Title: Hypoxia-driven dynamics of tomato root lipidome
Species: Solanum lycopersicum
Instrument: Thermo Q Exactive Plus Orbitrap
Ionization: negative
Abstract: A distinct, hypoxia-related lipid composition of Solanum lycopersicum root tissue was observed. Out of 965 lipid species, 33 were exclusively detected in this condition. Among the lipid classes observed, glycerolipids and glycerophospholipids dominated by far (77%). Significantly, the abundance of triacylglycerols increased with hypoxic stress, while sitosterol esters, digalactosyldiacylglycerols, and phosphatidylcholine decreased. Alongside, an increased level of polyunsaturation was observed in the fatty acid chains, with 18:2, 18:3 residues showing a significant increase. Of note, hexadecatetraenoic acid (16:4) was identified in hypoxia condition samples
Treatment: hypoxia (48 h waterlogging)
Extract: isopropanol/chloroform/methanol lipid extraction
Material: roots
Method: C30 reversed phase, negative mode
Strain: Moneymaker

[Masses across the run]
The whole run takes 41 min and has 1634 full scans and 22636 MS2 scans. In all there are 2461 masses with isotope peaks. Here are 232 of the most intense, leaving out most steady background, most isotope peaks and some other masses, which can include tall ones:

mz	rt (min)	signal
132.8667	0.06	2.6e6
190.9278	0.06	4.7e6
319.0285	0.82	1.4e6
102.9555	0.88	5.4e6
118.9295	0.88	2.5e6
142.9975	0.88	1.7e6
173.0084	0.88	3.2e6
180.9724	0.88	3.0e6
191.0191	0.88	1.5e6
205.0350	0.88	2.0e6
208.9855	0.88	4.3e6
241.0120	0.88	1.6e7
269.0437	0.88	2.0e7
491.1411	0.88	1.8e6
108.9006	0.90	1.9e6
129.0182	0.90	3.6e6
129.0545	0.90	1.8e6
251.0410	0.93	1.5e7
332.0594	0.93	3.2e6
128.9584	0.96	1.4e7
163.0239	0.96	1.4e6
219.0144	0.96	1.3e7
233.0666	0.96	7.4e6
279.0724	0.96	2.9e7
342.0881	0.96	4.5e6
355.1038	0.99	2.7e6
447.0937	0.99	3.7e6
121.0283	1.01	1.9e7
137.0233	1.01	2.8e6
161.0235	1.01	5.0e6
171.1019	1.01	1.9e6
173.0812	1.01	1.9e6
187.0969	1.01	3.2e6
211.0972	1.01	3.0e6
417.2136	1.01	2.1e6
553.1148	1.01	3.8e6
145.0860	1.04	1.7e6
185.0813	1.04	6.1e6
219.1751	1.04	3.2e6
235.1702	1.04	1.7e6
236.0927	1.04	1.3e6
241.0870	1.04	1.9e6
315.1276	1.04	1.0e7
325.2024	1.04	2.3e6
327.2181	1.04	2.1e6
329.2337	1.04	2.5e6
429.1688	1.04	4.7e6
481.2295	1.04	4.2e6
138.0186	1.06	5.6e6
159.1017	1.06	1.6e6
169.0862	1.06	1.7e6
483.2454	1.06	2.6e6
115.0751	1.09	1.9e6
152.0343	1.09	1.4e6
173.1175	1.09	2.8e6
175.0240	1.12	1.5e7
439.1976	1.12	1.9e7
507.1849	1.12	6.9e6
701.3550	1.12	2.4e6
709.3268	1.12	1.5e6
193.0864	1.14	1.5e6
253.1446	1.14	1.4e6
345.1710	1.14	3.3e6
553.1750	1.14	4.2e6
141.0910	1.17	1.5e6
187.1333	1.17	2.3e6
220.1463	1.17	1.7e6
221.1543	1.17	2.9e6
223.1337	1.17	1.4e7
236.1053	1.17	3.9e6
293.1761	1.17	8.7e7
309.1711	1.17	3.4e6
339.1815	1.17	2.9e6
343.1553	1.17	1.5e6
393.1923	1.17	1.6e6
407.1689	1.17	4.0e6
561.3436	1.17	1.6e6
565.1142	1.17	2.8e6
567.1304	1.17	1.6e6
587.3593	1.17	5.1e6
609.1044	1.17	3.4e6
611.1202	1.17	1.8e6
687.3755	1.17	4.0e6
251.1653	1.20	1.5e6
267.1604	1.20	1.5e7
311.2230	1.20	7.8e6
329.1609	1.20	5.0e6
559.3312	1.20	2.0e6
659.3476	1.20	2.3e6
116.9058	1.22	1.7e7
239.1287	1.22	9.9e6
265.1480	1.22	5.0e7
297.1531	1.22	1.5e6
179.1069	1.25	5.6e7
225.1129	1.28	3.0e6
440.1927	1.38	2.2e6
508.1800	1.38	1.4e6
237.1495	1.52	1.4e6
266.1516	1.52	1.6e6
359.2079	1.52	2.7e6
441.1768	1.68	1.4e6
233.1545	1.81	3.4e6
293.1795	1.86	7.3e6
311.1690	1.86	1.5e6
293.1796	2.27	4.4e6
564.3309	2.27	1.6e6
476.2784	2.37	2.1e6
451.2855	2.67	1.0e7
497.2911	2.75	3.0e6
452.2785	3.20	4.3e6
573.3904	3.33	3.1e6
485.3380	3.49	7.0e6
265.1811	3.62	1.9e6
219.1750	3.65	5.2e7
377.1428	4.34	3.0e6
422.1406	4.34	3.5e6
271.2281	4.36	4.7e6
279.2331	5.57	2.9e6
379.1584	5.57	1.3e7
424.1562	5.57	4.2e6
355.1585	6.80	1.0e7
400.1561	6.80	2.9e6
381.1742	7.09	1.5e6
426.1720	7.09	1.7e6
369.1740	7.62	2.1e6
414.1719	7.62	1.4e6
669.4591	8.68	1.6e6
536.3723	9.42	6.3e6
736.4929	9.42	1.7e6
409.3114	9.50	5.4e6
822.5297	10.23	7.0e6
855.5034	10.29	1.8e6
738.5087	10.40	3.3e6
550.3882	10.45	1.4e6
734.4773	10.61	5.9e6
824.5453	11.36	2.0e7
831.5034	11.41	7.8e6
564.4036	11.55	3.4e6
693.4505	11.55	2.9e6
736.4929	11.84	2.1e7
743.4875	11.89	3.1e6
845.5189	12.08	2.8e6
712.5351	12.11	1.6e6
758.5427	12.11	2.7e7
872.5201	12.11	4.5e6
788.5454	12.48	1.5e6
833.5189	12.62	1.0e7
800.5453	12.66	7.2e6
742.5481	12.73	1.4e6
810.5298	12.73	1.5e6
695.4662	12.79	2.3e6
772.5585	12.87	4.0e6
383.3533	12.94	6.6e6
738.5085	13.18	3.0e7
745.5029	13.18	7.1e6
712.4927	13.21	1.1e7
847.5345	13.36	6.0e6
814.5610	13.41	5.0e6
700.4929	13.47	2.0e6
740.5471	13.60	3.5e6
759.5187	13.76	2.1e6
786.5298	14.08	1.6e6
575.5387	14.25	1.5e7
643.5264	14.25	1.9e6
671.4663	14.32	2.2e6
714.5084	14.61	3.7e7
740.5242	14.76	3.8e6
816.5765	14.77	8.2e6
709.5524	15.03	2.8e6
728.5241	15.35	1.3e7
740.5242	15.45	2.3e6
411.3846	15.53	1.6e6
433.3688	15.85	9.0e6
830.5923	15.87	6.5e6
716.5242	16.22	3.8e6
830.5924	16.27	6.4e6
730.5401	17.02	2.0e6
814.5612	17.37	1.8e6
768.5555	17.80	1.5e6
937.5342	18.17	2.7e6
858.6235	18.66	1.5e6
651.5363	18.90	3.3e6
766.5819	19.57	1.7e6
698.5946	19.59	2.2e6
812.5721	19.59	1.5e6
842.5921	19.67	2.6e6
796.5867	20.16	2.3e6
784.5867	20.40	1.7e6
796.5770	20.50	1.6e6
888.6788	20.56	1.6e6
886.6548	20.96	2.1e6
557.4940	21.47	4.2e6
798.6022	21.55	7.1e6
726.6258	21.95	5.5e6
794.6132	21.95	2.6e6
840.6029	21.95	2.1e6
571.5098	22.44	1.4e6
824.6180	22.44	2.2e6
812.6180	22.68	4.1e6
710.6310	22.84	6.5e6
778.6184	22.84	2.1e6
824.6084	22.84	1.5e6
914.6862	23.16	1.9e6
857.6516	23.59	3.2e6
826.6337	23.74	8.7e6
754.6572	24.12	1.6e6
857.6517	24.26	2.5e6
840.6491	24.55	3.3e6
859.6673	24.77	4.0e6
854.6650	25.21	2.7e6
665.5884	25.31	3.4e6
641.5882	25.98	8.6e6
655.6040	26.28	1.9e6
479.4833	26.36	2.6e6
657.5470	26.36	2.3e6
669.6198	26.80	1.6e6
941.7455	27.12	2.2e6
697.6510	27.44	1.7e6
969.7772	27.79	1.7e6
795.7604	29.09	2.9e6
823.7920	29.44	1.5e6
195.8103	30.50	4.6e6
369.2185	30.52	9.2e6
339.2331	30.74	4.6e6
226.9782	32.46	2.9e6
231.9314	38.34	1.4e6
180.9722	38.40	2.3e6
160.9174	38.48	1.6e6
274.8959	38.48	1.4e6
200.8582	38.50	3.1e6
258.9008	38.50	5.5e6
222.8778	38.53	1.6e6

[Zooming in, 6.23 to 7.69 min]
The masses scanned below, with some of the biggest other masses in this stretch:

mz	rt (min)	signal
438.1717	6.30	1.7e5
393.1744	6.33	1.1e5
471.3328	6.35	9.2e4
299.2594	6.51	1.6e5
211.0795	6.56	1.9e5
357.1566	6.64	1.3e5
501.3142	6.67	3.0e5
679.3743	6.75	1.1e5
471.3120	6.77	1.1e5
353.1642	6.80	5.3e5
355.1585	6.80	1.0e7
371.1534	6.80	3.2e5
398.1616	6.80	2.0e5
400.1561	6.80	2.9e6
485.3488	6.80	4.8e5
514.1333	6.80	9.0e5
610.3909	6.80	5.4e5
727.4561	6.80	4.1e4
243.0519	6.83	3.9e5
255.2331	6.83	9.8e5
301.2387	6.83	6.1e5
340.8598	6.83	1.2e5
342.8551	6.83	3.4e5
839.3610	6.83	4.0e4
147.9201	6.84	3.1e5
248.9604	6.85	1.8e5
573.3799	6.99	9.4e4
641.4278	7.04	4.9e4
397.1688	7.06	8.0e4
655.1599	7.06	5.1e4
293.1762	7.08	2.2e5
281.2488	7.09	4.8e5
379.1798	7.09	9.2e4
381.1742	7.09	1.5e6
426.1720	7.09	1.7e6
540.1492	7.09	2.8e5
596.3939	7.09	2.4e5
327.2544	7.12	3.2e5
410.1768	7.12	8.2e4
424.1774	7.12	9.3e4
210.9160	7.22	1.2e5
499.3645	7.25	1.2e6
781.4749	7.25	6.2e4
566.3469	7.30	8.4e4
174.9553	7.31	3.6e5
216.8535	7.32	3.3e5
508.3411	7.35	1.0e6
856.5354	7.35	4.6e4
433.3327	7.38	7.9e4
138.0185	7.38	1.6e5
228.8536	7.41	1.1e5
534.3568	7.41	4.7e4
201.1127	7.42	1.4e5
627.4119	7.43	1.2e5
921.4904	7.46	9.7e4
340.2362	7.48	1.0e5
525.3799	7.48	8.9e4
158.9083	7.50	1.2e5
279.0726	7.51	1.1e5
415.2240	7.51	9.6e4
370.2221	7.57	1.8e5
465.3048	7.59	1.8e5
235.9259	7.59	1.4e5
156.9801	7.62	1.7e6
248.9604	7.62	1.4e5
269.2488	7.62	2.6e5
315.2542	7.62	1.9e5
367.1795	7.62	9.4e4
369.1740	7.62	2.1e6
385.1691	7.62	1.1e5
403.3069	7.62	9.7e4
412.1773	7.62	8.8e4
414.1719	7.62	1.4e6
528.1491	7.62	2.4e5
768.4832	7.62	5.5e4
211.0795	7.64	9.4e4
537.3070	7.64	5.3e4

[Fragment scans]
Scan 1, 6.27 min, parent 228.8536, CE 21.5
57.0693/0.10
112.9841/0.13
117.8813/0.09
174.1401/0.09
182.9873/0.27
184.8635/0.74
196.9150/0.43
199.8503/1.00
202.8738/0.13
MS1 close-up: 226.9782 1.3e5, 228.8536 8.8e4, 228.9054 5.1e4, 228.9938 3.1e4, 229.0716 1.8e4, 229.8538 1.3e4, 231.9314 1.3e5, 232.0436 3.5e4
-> Likely inorganic or metal-containing ion. Estimated probability 0.80. The spectrum may be mixed.

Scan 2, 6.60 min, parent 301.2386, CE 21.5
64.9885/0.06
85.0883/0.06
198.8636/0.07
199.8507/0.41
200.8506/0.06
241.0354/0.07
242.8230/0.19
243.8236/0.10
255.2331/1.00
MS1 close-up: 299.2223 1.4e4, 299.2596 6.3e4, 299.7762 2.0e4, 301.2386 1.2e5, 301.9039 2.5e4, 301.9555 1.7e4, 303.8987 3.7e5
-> The ion is C17H33O4-. Estimated probability 1.00. Class: Fatty Acyls.
Peak assignments:
  255.2331 C16H31O2-

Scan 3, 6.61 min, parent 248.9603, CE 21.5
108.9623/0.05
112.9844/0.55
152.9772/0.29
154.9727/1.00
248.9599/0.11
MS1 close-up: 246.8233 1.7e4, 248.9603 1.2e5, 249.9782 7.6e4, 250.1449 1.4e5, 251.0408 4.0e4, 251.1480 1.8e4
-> Likely inorganic or metal-containing ion. Estimated probability 0.80.

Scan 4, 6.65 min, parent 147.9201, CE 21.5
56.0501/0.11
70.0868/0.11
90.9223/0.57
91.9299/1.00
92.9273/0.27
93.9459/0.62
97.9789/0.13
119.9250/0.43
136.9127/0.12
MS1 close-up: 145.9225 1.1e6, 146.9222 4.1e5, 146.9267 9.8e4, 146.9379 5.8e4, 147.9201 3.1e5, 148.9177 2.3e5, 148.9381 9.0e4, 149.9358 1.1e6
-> Likely inorganic or metal-containing ion. Estimated probability 0.80.

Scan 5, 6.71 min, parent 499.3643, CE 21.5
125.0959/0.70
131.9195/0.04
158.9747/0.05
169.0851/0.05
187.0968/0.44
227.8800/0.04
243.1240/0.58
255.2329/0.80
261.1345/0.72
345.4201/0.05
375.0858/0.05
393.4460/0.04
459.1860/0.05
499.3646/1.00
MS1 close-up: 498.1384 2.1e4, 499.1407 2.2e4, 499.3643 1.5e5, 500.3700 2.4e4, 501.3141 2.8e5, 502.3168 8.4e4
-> The ion is C28H51O7-. Estimated probability 1.00. Class: Glycerolipids.
Peak assignments:
  187.0968 C9H15O4-
  243.1240 C12H19O5-
  255.2329 C16H31O2-
  261.1345 C12H21O6-
  499.3646 precursor

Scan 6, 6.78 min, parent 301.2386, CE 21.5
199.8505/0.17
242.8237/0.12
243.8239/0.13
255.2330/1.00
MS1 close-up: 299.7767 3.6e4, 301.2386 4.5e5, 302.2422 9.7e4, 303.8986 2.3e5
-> The ion is C17H33O4-. Estimated probability 1.00. Class: Fatty Acyls.
Peak assignments:
  255.2330 C16H31O2-

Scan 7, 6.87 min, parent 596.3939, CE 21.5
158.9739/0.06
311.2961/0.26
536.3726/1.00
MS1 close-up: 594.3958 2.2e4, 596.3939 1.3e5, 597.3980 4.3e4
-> Fragments are those of a lysophosphatidylcholine. Mass fits LPC 20:0, C28H58NO7P, as [M+HCOO]-. The spectrum gives chain length, not branching or attachment site.
Peak assignments:
  311.2961 C20H39O2-
  536.3726 C27H55NO7P-

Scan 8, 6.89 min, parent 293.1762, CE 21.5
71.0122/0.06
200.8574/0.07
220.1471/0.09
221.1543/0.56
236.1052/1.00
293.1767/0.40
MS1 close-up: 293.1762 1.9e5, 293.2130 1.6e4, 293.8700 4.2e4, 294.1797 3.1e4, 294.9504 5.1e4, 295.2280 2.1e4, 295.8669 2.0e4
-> The ion is C17H25O4-. Estimated probability 1.00.
Peak assignments:
  221.1543 C14H21O2-
  236.1052 C13H16O4-•
  293.1767 precursor

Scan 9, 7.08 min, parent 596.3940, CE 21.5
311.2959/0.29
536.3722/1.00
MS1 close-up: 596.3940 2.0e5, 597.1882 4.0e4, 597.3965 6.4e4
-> lysophosphatidylcholine; LPC 20:0; C28H58NO7P; [M+HCOO]-.
Peak assignments:
  311.2959 C20H39O2-
  536.3722 C27H55NO7P-

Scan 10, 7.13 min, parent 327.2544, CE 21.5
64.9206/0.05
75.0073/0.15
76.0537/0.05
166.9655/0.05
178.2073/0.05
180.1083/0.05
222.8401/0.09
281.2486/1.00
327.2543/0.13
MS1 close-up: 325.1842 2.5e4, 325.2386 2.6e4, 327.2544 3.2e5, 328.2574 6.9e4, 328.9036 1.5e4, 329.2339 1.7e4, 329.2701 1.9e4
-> The ion is C19H35O4-. Estimated probability 1.00.
Peak assignments:
  281.2486 C18H33O2-
  327.2543 precursor

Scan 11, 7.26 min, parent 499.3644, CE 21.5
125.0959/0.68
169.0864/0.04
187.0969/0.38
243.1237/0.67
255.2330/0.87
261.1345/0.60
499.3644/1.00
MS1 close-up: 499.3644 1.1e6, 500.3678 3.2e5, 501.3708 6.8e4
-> The ion is C28H51O7-. Estimated probability 1.00. Class: Glycerolipids.
Peak assignments:
  169.0864 C9H13O3-
  187.0969 C9H15O4-
  243.1237 C12H19O5-
  255.2330 C16H31O2-
  261.1345 C12H21O6-
  499.3644 precursor

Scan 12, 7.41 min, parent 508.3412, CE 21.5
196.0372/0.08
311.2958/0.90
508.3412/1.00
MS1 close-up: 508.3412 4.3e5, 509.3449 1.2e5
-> Probably LPE 20:0, C25H52NO7P, as [M-H]-. Estimated probability 0.73.
Peak assignments:
  196.0372 C5H11NO5P-
  311.2958 C20H39O2-
  508.3412 precursor

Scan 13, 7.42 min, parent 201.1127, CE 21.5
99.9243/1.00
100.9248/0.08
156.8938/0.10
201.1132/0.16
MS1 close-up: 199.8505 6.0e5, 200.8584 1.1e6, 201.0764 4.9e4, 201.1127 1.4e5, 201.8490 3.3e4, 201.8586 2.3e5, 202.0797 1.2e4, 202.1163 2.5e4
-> Likely inorganic or metal-containing ion. Estimated probability 0.80. The spectrum may be mixed.

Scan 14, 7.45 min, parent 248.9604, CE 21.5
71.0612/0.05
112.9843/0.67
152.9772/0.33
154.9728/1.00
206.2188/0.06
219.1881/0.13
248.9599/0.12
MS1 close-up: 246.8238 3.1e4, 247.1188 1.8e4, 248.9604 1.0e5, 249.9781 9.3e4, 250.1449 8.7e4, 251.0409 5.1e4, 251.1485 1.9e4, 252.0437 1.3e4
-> Likely inorganic or metal-containing ion. Estimated probability 0.80.

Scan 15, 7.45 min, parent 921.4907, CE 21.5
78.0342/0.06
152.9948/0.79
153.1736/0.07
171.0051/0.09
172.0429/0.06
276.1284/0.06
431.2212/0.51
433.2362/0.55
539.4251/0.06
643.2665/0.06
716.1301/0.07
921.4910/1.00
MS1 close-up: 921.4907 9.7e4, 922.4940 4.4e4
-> [M-H]- of C45H80O15P2; a weak lead is CCC=CC=CC=CCCCCCCCCCC(=O)OCC(O)COP(=O)(O)OCC(O)COP(=O)(O)OCC(O)COC(=O)CCCCCCCCC=CC=CCCCCC or something close to it. Estimated probability 0.52. Class: Glycerophospholipids.
Candidates for C45H80O15P2 [M-H]-, with the chance of each:
  CCC=CC=CC=CCCCCCCCCCC(=O)OCC(O)COP(=O)(O)OCC(O)COP(=O)(O)OCC(O)COC(=O)CCCCCCCCC=CC=CCCCCC, p=0.42
  other, p=0.58
Peak assignments:
  152.9948 C3H6O5P-
  431.2212 C21H36O7P-
  433.2362 C21H38O7P-
  643.2665 C27H49O13P2-
  921.4910 precursor

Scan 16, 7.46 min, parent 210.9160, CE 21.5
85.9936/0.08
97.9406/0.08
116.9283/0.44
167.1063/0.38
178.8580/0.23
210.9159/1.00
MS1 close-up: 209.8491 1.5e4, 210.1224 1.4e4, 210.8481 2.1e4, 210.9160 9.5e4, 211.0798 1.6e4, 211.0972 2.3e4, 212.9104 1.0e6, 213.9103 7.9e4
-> Likely inorganic or metal-containing ion. This scan alone may not settle the call. Estimated probability 0.78.

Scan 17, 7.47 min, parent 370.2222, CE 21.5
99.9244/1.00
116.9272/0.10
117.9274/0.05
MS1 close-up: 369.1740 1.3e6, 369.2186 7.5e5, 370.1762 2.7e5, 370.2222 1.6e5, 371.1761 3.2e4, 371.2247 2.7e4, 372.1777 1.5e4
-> Ion formula probably C22H29N2O3-. The selected precursor is its M+1 isotope peak. The spectrum may be mixed.

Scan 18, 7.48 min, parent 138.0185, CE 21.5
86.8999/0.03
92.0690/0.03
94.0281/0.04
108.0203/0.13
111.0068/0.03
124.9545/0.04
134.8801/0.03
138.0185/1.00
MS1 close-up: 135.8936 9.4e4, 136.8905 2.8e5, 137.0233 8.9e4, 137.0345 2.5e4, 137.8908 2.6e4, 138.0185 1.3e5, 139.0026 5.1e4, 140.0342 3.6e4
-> Likely inorganic or metal-containing ion. This scan alone may not settle the call. Estimated probability 0.78.

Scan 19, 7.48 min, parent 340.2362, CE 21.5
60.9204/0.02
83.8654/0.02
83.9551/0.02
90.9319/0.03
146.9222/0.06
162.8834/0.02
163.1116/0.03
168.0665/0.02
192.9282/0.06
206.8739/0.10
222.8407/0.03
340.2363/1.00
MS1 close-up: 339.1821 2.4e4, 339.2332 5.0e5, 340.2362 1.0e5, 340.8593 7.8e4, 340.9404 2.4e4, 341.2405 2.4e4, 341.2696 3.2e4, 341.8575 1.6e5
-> The ion is C23H31O2-. The selected precursor is its M+1 isotope peak. The spectrum may be mixed.

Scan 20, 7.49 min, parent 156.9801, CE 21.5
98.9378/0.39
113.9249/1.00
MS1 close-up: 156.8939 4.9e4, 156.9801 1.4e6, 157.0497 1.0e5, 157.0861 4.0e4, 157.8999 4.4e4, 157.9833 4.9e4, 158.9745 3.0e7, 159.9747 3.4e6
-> Likely inorganic or metal-containing ion. Estimated probability 0.80.

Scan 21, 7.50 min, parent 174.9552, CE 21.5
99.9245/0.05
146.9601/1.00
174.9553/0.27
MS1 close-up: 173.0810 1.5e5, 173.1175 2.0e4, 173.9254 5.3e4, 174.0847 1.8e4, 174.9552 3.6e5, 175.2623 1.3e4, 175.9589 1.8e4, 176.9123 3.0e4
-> Likely inorganic or metal-containing ion. Estimated probability 0.80.

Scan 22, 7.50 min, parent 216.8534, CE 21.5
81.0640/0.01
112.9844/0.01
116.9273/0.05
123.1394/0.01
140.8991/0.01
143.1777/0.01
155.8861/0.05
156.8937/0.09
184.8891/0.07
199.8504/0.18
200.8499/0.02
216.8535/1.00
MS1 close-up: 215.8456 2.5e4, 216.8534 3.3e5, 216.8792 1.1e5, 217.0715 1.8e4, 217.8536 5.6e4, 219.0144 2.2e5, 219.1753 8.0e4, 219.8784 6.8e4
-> Likely inorganic or metal-containing ion. Estimated probability 0.80.

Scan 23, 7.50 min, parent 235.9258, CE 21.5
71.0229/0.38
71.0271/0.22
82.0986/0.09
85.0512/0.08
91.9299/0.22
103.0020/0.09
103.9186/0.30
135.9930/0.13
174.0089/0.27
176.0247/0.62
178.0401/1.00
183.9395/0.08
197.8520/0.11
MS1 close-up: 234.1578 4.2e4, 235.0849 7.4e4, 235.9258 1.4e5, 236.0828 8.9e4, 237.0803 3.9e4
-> Likely inorganic or metal-containing ion. This scan alone may not settle the call. Estimated probability 0.78.

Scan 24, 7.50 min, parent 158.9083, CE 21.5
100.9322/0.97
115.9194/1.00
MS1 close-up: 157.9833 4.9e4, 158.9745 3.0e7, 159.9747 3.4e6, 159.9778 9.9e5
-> Likely inorganic or metal-containing ion. Estimated probability 0.80. The spectrum may be mixed.

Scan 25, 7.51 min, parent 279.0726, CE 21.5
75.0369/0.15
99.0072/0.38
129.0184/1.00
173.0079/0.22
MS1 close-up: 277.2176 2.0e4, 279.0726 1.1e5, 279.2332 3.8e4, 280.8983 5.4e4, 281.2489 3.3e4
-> Ion formula probably C10H15O9-. This scan alone may not settle the call. Estimated probability 0.72.
Peak assignments:
  129.0184 C5H5O4-

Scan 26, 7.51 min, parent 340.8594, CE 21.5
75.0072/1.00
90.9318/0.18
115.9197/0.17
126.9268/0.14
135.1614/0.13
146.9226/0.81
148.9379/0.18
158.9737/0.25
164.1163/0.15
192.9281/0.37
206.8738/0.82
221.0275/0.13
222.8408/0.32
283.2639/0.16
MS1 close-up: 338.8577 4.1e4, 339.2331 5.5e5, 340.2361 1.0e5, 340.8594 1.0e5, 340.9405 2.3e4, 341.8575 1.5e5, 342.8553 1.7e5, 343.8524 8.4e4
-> Likely inorganic or metal-containing ion. Estimated probability 0.80. The spectrum may be mixed.

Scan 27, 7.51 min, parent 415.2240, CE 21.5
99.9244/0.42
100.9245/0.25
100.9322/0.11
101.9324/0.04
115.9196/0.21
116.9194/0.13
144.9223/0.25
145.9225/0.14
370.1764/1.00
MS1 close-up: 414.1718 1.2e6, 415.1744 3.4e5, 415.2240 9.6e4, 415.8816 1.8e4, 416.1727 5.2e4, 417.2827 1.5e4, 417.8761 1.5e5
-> Ion formula probably C23H31N2O5-. This scan alone may not settle the call. Some main peaks are unassigned, so the spectrum may be mixed. The spectrum may be mixed.

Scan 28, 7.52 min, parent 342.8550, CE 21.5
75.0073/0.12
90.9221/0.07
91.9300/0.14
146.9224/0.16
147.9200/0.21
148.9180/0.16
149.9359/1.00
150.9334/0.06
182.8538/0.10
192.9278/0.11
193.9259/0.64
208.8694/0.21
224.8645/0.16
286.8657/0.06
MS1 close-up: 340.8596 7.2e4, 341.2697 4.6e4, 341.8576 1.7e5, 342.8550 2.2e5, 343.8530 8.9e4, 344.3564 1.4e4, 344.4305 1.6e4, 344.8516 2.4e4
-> Likely inorganic or metal-containing ion. Estimated probability 0.80.

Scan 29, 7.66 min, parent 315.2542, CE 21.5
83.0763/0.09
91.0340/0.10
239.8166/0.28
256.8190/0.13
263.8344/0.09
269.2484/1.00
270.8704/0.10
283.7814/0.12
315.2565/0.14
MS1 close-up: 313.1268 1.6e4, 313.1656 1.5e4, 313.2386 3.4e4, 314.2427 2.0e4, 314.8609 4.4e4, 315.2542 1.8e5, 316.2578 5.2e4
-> The ion is C18H35O4-. Estimated probability 0.98.
Peak assignments:
  269.2484 C17H33O2-
  315.2565 precursor

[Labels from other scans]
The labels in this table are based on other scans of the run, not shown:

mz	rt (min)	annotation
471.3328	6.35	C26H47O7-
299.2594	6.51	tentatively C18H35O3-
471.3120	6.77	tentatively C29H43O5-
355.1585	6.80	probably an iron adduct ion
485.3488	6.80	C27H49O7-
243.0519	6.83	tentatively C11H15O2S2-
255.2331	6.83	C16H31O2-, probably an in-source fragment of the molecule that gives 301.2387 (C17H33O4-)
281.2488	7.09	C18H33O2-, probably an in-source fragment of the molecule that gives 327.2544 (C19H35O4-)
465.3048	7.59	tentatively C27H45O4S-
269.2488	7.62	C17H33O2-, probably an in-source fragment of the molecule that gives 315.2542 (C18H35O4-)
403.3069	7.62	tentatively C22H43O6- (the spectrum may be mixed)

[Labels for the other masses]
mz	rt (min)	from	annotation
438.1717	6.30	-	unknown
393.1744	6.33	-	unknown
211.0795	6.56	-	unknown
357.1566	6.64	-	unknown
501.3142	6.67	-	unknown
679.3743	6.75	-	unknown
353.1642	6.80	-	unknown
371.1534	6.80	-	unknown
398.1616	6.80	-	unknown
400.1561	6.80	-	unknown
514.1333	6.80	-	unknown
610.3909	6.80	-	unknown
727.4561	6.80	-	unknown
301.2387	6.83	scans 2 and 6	C17H33O4-
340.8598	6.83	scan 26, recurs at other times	probably an inorganic or metal-containing ion (perhaps background, or a peak's tail)
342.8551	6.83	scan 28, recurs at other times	probably an inorganic or metal-containing ion (perhaps background, or a peak's tail)
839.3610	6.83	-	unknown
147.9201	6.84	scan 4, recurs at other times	probably an inorganic or metal-containing ion (perhaps background, or a peak's tail)
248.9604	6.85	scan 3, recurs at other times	probably an inorganic or metal-containing ion (perhaps background, or a peak's tail)
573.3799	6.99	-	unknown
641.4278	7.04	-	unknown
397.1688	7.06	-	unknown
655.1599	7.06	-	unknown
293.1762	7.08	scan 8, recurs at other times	C17H25O4- (perhaps background, or a peak's tail)
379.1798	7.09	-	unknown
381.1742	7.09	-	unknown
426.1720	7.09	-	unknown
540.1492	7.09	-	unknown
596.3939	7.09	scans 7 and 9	LPC 20:0, C28H58NO7P [M+HCOO]-
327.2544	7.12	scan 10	C19H35O4-
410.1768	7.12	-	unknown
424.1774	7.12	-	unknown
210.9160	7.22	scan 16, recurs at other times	probably an inorganic or metal-containing ion (perhaps background, or a peak's tail)
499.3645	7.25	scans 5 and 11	C28H51O7-
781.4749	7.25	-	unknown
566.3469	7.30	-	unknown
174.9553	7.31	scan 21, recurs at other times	probably an inorganic or metal-containing ion (perhaps background, or a peak's tail)
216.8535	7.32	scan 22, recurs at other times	probably an inorganic or metal-containing ion (perhaps background, or a peak's tail)
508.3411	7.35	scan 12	likely LPE 20:0, C25H52NO7P [M-H]-
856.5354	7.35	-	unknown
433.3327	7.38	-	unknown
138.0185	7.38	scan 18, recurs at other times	probably an inorganic or metal-containing ion (perhaps background, or a peak's tail)
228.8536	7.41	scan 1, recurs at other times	probably an inorganic or metal-containing ion (perhaps background, or a peak's tail)
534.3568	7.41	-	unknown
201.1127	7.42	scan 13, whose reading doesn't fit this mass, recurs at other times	unknown (perhaps background, or a peak's tail)
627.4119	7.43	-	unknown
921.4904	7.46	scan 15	tentatively CCC=CC=CC=CCCCCCCCCCC(=O)OCC(O)COP(=O)(O)OCC(O)COP(=O)(O)OCC(O)COC(=O)CCCCCCCCC=CC=CCCCCC or an isomer, C45H80O15P2 [M-H]-
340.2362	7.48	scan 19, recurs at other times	perhaps an isotope peak of C23H31O2- (perhaps background, or a peak's tail)
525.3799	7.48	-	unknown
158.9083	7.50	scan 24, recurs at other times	probably an inorganic or metal-containing ion (perhaps background, or a peak's tail)
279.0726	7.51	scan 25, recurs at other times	tentatively C10H15O9- (perhaps background, or a peak's tail)
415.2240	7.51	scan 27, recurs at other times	tentatively C23H31N2O5- (the spectrum may be mixed) (perhaps background, or a peak's tail)
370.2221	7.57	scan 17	perhaps an isotope peak of C22H29N2O3-
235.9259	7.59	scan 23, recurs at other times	probably an inorganic or metal-containing ion (perhaps background, or a peak's tail)
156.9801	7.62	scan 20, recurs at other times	probably an inorganic or metal-containing ion (perhaps background, or a peak's tail)
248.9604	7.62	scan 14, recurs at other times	probably an inorganic or metal-containing ion (perhaps background, or a peak's tail)
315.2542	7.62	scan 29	C18H35O4-
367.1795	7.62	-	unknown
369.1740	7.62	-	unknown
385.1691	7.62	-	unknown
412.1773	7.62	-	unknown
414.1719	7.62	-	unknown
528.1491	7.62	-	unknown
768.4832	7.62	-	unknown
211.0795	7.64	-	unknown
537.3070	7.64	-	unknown